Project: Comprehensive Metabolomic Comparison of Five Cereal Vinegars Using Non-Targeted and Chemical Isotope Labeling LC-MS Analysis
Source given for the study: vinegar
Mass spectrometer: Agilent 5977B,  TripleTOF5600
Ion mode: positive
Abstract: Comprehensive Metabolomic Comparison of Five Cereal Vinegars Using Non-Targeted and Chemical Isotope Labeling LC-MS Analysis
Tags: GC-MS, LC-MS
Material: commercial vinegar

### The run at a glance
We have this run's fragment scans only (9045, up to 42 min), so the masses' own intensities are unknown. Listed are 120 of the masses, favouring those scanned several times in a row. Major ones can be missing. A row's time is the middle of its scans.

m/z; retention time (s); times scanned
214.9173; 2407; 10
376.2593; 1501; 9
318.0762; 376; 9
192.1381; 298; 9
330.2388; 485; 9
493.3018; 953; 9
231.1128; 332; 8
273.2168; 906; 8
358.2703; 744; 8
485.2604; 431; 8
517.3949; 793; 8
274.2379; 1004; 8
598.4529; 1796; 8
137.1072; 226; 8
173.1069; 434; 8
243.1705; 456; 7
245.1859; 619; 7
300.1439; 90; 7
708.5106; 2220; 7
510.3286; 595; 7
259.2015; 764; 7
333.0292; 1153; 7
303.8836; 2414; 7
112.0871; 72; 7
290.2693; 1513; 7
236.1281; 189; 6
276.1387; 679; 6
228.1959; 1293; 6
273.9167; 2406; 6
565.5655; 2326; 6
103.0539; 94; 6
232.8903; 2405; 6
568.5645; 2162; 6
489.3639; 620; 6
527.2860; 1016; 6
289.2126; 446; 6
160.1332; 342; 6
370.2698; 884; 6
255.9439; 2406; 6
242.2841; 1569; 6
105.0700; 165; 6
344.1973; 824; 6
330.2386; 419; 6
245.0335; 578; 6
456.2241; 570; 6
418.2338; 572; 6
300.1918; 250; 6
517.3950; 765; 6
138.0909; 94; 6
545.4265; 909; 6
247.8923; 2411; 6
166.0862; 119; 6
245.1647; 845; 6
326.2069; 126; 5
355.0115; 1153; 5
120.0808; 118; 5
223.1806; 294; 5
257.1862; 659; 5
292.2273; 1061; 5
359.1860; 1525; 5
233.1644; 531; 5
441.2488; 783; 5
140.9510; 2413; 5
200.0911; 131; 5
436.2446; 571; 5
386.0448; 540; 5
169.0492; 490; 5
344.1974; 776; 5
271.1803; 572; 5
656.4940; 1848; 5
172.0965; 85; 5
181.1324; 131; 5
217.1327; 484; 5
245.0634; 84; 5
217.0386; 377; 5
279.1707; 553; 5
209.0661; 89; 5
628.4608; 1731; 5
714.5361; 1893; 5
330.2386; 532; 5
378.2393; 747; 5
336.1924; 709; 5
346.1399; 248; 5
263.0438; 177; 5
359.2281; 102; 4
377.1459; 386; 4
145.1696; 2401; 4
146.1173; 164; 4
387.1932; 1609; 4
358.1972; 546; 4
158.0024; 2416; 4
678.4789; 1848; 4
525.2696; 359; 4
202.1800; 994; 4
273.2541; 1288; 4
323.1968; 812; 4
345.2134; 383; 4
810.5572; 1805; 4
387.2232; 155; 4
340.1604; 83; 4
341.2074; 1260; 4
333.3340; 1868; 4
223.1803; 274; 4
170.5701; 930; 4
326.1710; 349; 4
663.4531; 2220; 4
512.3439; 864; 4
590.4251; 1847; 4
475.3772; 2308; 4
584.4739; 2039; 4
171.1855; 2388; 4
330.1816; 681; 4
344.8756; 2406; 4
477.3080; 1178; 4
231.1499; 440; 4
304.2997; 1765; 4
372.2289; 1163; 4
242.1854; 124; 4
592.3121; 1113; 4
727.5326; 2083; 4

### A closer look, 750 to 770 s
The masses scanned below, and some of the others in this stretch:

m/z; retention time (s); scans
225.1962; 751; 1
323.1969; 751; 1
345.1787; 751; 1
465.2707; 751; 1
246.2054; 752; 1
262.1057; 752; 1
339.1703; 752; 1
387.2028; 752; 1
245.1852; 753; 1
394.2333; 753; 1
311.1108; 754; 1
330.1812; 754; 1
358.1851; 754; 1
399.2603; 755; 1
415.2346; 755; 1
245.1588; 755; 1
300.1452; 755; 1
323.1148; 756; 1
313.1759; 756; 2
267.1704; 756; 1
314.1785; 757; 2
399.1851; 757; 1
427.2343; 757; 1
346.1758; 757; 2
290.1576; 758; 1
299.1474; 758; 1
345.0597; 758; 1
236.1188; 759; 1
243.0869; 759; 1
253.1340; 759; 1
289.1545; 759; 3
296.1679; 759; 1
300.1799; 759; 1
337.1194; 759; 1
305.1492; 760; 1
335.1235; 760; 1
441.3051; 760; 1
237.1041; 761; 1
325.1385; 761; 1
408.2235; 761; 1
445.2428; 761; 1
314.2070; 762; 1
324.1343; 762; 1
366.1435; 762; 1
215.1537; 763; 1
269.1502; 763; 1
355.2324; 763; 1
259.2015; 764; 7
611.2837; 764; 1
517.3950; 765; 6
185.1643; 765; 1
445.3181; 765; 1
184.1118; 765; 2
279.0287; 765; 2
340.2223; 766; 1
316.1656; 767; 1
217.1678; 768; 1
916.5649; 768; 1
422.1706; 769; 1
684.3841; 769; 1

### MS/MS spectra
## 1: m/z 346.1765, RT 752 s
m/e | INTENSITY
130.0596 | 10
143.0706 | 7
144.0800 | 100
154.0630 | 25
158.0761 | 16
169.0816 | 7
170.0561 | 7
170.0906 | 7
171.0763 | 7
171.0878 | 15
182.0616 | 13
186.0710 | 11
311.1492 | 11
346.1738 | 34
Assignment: Fragments with one fitting formula: 171.0763 C7H11N2O3+.

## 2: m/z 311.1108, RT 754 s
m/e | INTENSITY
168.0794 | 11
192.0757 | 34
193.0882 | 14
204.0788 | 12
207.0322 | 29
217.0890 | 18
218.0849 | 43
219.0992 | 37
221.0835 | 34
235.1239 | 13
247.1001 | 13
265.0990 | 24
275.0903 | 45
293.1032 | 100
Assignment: C18H16NO4+; most likely C18H15NO4 as [M+H]+. No structure assigned. What was isolated is the M+1 isotope of that ion.

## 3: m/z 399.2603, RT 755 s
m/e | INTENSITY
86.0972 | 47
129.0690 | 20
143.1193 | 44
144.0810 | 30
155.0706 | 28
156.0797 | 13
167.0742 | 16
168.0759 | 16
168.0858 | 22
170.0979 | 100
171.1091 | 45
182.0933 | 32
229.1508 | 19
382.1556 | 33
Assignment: C19H35N4O5+; most likely C19H34N4O5 as [M+H]+. No structure assigned. A better scan would help confirm this.
Assigned peaks:
86.0972 C5H12N+
129.0690 C10H9+
143.1193 C7H15N2O+
144.0810 C10H10N+
155.0706 C8H11O3+
167.0742 C12H9N+•
168.0759 C7H10N3O2+
170.0979 C12H12N+
182.0933 C8H12N3O2+

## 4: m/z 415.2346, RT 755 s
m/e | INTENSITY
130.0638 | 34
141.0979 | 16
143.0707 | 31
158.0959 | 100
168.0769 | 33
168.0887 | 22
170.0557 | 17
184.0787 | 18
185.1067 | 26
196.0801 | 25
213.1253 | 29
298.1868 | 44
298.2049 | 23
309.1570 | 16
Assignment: Fragments with one fitting formula: 170.0557 C6H8N3O3+.

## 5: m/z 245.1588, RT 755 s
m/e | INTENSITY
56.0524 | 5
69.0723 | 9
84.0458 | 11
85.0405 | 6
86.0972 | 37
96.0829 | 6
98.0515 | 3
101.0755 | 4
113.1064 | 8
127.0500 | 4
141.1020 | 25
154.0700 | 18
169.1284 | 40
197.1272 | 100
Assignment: Fragments with one fitting formula: 113.1064 C6H13N2+, 86.0972 C5H12N+.

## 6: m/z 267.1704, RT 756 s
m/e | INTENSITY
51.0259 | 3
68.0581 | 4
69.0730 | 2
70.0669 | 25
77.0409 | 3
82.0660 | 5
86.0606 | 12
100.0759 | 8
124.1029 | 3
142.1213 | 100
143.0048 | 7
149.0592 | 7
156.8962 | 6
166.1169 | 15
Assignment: Fragments with one fitting formula: 86.0606 C4H8NO+, 82.0660 C5H8N+.

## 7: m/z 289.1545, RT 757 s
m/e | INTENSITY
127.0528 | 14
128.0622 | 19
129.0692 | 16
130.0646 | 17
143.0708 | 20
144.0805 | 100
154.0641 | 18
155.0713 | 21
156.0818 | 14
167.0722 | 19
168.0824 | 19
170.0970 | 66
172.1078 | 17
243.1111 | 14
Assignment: C16H21N2O3+; most likely C16H20N2O3 as [M+H]+. No structure assigned.
Assigned peaks:
128.0622 C10H8+•
129.0692 C10H9+ (C6H12N2O3 lost)
130.0646 C9H8N+ (C7H13NO3 lost)
143.0708 C7H11O3+ (C9H10N2 lost)
144.0805 C10H10N+ (C6H11NO3 lost)
155.0713 C8H11O3+ (C8H10N2 lost)
156.0818 C11H10N+ (C5H11NO3 lost)
167.0722 C12H9N+•
170.0970 C12H12N+ (C4H9NO3 lost)

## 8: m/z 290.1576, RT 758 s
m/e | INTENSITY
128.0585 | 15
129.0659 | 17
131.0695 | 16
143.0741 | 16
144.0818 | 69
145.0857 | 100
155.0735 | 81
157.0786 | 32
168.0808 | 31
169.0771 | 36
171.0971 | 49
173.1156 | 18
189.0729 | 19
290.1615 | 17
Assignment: C16H21N2O3+; most likely C16H20N2O3 as [M+H]+. No structure assigned. What was isolated is the M+1 isotope of that ion.

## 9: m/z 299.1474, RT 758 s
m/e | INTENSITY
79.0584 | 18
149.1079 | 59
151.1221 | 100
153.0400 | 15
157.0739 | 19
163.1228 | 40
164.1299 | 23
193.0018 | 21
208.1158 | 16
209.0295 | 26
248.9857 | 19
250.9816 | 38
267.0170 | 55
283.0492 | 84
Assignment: Fragments with one fitting formula: 163.1228 C10H15N2+.

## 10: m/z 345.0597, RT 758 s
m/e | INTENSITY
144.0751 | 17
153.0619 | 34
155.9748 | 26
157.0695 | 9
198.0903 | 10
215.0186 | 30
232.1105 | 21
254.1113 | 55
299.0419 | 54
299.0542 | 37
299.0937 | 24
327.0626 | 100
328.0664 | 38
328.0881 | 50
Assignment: Mass differences fit CH2O2 to 299.0542.

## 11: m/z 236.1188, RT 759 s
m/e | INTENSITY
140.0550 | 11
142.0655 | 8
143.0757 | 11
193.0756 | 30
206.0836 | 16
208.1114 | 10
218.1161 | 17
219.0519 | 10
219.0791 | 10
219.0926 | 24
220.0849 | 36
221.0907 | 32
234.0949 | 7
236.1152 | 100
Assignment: Mass differences fit NH3 to 219.0926. Fragments with one fitting formula: 142.0655 C10H8N+.

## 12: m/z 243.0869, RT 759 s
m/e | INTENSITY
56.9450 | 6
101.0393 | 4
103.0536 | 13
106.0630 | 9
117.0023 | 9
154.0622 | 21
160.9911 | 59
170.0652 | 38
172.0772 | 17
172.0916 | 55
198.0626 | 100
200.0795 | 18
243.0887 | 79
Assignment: The ion is C12H11N4O2+. Much of the strong signal is not assigned to this ion.

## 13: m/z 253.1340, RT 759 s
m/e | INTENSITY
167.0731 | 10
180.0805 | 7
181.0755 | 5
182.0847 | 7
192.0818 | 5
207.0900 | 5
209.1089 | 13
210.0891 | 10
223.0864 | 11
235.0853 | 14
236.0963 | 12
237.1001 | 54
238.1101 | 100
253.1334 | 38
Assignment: C16H17N2O+; most likely C16H16N2O as [M+H]+. No structure assigned.
Assigned peaks:
180.0805 C13H10N+ (C3H7NO lost)
181.0755 C12H9N2+ (C4H8O lost)
192.0818 C14H10N+ (C2H7NO lost)
209.1089 C14H13N2+ (C2H4O lost)
223.0864 C14H11N2O+ (C2H6 lost)
238.1101 C15H14N2O+•
253.1334 C16H17N2O+ (precursor)

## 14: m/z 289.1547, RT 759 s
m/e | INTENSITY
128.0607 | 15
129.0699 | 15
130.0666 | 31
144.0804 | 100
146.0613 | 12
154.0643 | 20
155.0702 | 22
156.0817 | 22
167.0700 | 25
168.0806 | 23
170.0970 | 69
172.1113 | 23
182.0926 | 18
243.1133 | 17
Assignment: C16H21N2O3+; most likely C16H20N2O3 as [M+H]+. No structure assigned.
Assigned peaks:
129.0699 C10H9+ (C6H12N2O3 lost)
144.0804 C10H10N+ (C6H11NO3 lost)
146.0613 C9H8NO+ (C7H13NO2 lost)
154.0643 C11H8N+ (C5H13NO3 lost)
155.0702 C8H11O3+ (C8H10N2 lost)
156.0817 C11H10N+ (C5H11NO3 lost)
167.0700 C9H11O3+ (C7H10N2 lost)
168.0806 C12H10N+ (C4H11NO3 lost)
170.0970 C12H12N+ (C4H9NO3 lost)
172.1113 C12H14N+ (C4H7NO3 lost)
243.1133 C14H15N2O2+ (C2H6O lost)

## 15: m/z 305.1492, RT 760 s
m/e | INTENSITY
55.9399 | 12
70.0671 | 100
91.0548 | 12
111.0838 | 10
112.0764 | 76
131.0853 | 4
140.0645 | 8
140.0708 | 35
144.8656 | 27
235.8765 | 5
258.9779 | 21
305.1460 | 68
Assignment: Fragments with one fitting formula: 112.0764 C6H10NO+, 91.0548 C7H7+.

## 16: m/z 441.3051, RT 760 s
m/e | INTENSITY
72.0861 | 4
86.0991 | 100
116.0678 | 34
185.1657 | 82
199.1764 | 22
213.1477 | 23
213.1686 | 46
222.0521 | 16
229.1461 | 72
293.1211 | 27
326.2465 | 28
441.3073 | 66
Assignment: Ion formula probably C22H41N4O5+. A better scan would help confirm this.

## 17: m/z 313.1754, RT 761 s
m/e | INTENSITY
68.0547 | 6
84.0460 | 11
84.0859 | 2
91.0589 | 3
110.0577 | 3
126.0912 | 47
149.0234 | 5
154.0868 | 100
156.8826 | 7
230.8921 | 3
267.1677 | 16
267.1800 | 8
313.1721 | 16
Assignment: Candidate ion formulas, none certain: C15H25N2O5+ 0.46.

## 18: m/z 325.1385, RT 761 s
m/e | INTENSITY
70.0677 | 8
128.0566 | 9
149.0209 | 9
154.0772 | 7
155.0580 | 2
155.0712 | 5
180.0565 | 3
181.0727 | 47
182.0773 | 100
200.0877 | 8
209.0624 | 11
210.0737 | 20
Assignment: Ion formula probably C18H18N3O3+. What was isolated is the M+1 isotope of that ion.

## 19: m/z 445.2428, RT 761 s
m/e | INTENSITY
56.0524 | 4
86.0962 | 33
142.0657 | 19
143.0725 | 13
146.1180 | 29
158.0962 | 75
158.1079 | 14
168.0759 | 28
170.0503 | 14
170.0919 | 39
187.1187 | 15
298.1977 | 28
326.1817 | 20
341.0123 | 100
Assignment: Fragments with one fitting formula: 158.0962 C11H12N+, 142.0657 C10H8N+, 86.0962 C5H12N+.

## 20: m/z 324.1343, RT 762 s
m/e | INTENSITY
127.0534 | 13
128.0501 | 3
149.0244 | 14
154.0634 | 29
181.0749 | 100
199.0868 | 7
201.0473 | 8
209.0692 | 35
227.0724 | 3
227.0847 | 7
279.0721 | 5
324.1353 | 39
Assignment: [M+H]+ of C18H17N3O3; a weak lead is Cc1nc(C(=O)N2CCCC2C(=O)O)cc2c1[nH]c1ccccc12 or something close to it.
Ranked candidates for C18H17N3O3 [M+H]+:
Cc1nc(C(=O)N2CCCC2C(=O)O)cc2c1[nH]c1ccccc12, p=0.45
none of these, p=0.55
Assigned peaks:
127.0534 C10H7+ (C8H11N3O3 lost)
149.0244 C8H5O3+ (C10H13N3 lost)
154.0634 C8H10O3+•
181.0749 C9H11NO3+•
199.0868 C12H11N2O+ (C6H7NO2 lost)
324.1353 C18H18N3O3+ (precursor)

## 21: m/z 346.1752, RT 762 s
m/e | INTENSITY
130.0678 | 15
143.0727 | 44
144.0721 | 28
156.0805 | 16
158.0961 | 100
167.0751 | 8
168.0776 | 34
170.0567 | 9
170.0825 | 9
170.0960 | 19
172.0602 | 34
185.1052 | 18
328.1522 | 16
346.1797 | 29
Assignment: Fragments with one fitting formula: 158.0961 C11H12N+, 156.0805 C11H10N+. Candidate ion formulas, none certain: C18H24N3O4+ 0.43.

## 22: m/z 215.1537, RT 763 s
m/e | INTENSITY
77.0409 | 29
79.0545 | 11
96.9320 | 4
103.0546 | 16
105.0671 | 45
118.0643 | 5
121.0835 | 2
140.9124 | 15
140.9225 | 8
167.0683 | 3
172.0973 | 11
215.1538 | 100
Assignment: Ion formula probably C14H19N2+.

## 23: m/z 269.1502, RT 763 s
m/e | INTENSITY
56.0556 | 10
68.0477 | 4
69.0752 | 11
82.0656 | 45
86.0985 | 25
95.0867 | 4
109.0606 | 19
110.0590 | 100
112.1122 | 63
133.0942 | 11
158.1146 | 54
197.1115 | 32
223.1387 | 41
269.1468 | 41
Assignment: Fragments with one fitting formula: 112.1122 C7H14N+, 82.0656 C5H8N+.

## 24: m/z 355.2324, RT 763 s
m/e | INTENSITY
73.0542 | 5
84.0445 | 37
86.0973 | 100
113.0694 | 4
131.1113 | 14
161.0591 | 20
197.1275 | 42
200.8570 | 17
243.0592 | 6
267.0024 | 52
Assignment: Fragments with one fitting formula: 86.0973 C5H12N+, 84.0445 C4H6NO+.

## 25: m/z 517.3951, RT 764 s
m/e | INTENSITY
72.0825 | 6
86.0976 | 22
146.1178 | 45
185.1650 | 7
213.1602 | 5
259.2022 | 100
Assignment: The ion is C26H53N4O6+.
Assigned peaks:
86.0976 C5H12N+
146.1178 C7H16NO2+
185.1650 C10H21N2O+
213.1602 C11H21N2O2+
259.2022 C13H27N2O3+

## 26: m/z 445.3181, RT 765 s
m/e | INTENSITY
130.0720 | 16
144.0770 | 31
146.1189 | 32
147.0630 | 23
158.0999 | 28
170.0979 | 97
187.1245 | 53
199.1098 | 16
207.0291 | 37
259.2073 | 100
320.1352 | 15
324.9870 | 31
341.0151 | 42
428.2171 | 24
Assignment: Fragments with one fitting formula: 170.0979 C12H12N+, 146.1189 C7H16NO2+.

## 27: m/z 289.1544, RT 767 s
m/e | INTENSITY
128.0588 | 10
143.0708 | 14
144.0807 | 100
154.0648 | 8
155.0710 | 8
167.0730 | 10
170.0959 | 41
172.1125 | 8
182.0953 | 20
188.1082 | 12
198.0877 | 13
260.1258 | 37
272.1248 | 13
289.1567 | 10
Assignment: C16H21N2O3+; most likely C16H20N2O3 as [M+H]+. No structure assigned.
Assigned peaks:
143.0708 C7H11O3+ (C9H10N2 lost)
144.0807 C10H10N+ (C6H11NO3 lost)
154.0648 C11H8N+ (C5H13NO3 lost)
155.0710 C8H11O3+ (C8H10N2 lost)
170.0959 C12H12N+ (C4H9NO3 lost)
172.1125 C12H14N+ (C4H7NO3 lost)
182.0953 C10H14O3+•
188.1082 C12H14NO+ (C4H7NO2 lost)
289.1567 C16H21N2O3+ (precursor)

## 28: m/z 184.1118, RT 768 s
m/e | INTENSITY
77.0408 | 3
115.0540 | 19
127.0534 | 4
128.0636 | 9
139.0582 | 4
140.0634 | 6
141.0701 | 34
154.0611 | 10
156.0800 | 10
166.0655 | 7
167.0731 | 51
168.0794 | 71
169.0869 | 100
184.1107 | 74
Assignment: Fragments with one fitting formula: 141.0701 C11H9+, 115.0540 C9H7+.

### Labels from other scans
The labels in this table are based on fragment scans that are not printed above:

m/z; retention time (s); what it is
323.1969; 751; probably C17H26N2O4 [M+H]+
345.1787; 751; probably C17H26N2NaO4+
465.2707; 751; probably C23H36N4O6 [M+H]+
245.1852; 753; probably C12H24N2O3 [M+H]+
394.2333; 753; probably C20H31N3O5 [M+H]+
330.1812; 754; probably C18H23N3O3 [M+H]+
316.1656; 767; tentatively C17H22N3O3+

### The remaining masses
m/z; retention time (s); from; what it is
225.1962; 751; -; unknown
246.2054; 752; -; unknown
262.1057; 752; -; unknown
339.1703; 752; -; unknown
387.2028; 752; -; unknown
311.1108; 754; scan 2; perhaps an isotope peak of C18H16NO4+
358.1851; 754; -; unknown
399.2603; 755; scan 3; probably C19H34N4O5 [M+H]+
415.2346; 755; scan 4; unknown
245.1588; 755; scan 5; unknown
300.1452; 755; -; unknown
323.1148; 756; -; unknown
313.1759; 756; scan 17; unknown
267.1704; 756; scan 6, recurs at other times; unknown (perhaps background, or a peak's tail)
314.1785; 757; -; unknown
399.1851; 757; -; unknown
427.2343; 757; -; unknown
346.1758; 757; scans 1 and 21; unknown
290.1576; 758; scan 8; perhaps an isotope peak of C16H21N2O3+
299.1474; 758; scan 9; unknown
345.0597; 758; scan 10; unknown
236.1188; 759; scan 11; unknown
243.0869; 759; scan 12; probably C12H11N4O2+ (the spectrum may be mixed)
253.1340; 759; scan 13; probably C16H16N2O [M+H]+
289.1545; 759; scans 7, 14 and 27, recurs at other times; probably C16H20N2O3 [M+H]+ (perhaps background, or a peak's tail)
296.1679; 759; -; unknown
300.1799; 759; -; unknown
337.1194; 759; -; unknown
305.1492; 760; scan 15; unknown
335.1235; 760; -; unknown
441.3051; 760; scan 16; tentatively C22H41N4O5+
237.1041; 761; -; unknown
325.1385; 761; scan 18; perhaps an isotope peak of C18H18N3O3+
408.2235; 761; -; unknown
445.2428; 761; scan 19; unknown
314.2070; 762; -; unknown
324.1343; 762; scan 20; tentatively Cc1nc(C(=O)N2CCCC2C(=O)O)cc2c1[nH]c1ccccc12 or an isomer, C18H17N3O3 [M+H]+
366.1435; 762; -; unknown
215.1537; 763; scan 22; tentatively C14H19N2+
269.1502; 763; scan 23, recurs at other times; unknown (perhaps background, or a peak's tail)
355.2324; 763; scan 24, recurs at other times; unknown (perhaps background, or a peak's tail)
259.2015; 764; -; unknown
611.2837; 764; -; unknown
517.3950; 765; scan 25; C26H53N4O6+
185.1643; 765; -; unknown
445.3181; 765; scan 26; unknown
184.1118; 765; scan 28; unknown
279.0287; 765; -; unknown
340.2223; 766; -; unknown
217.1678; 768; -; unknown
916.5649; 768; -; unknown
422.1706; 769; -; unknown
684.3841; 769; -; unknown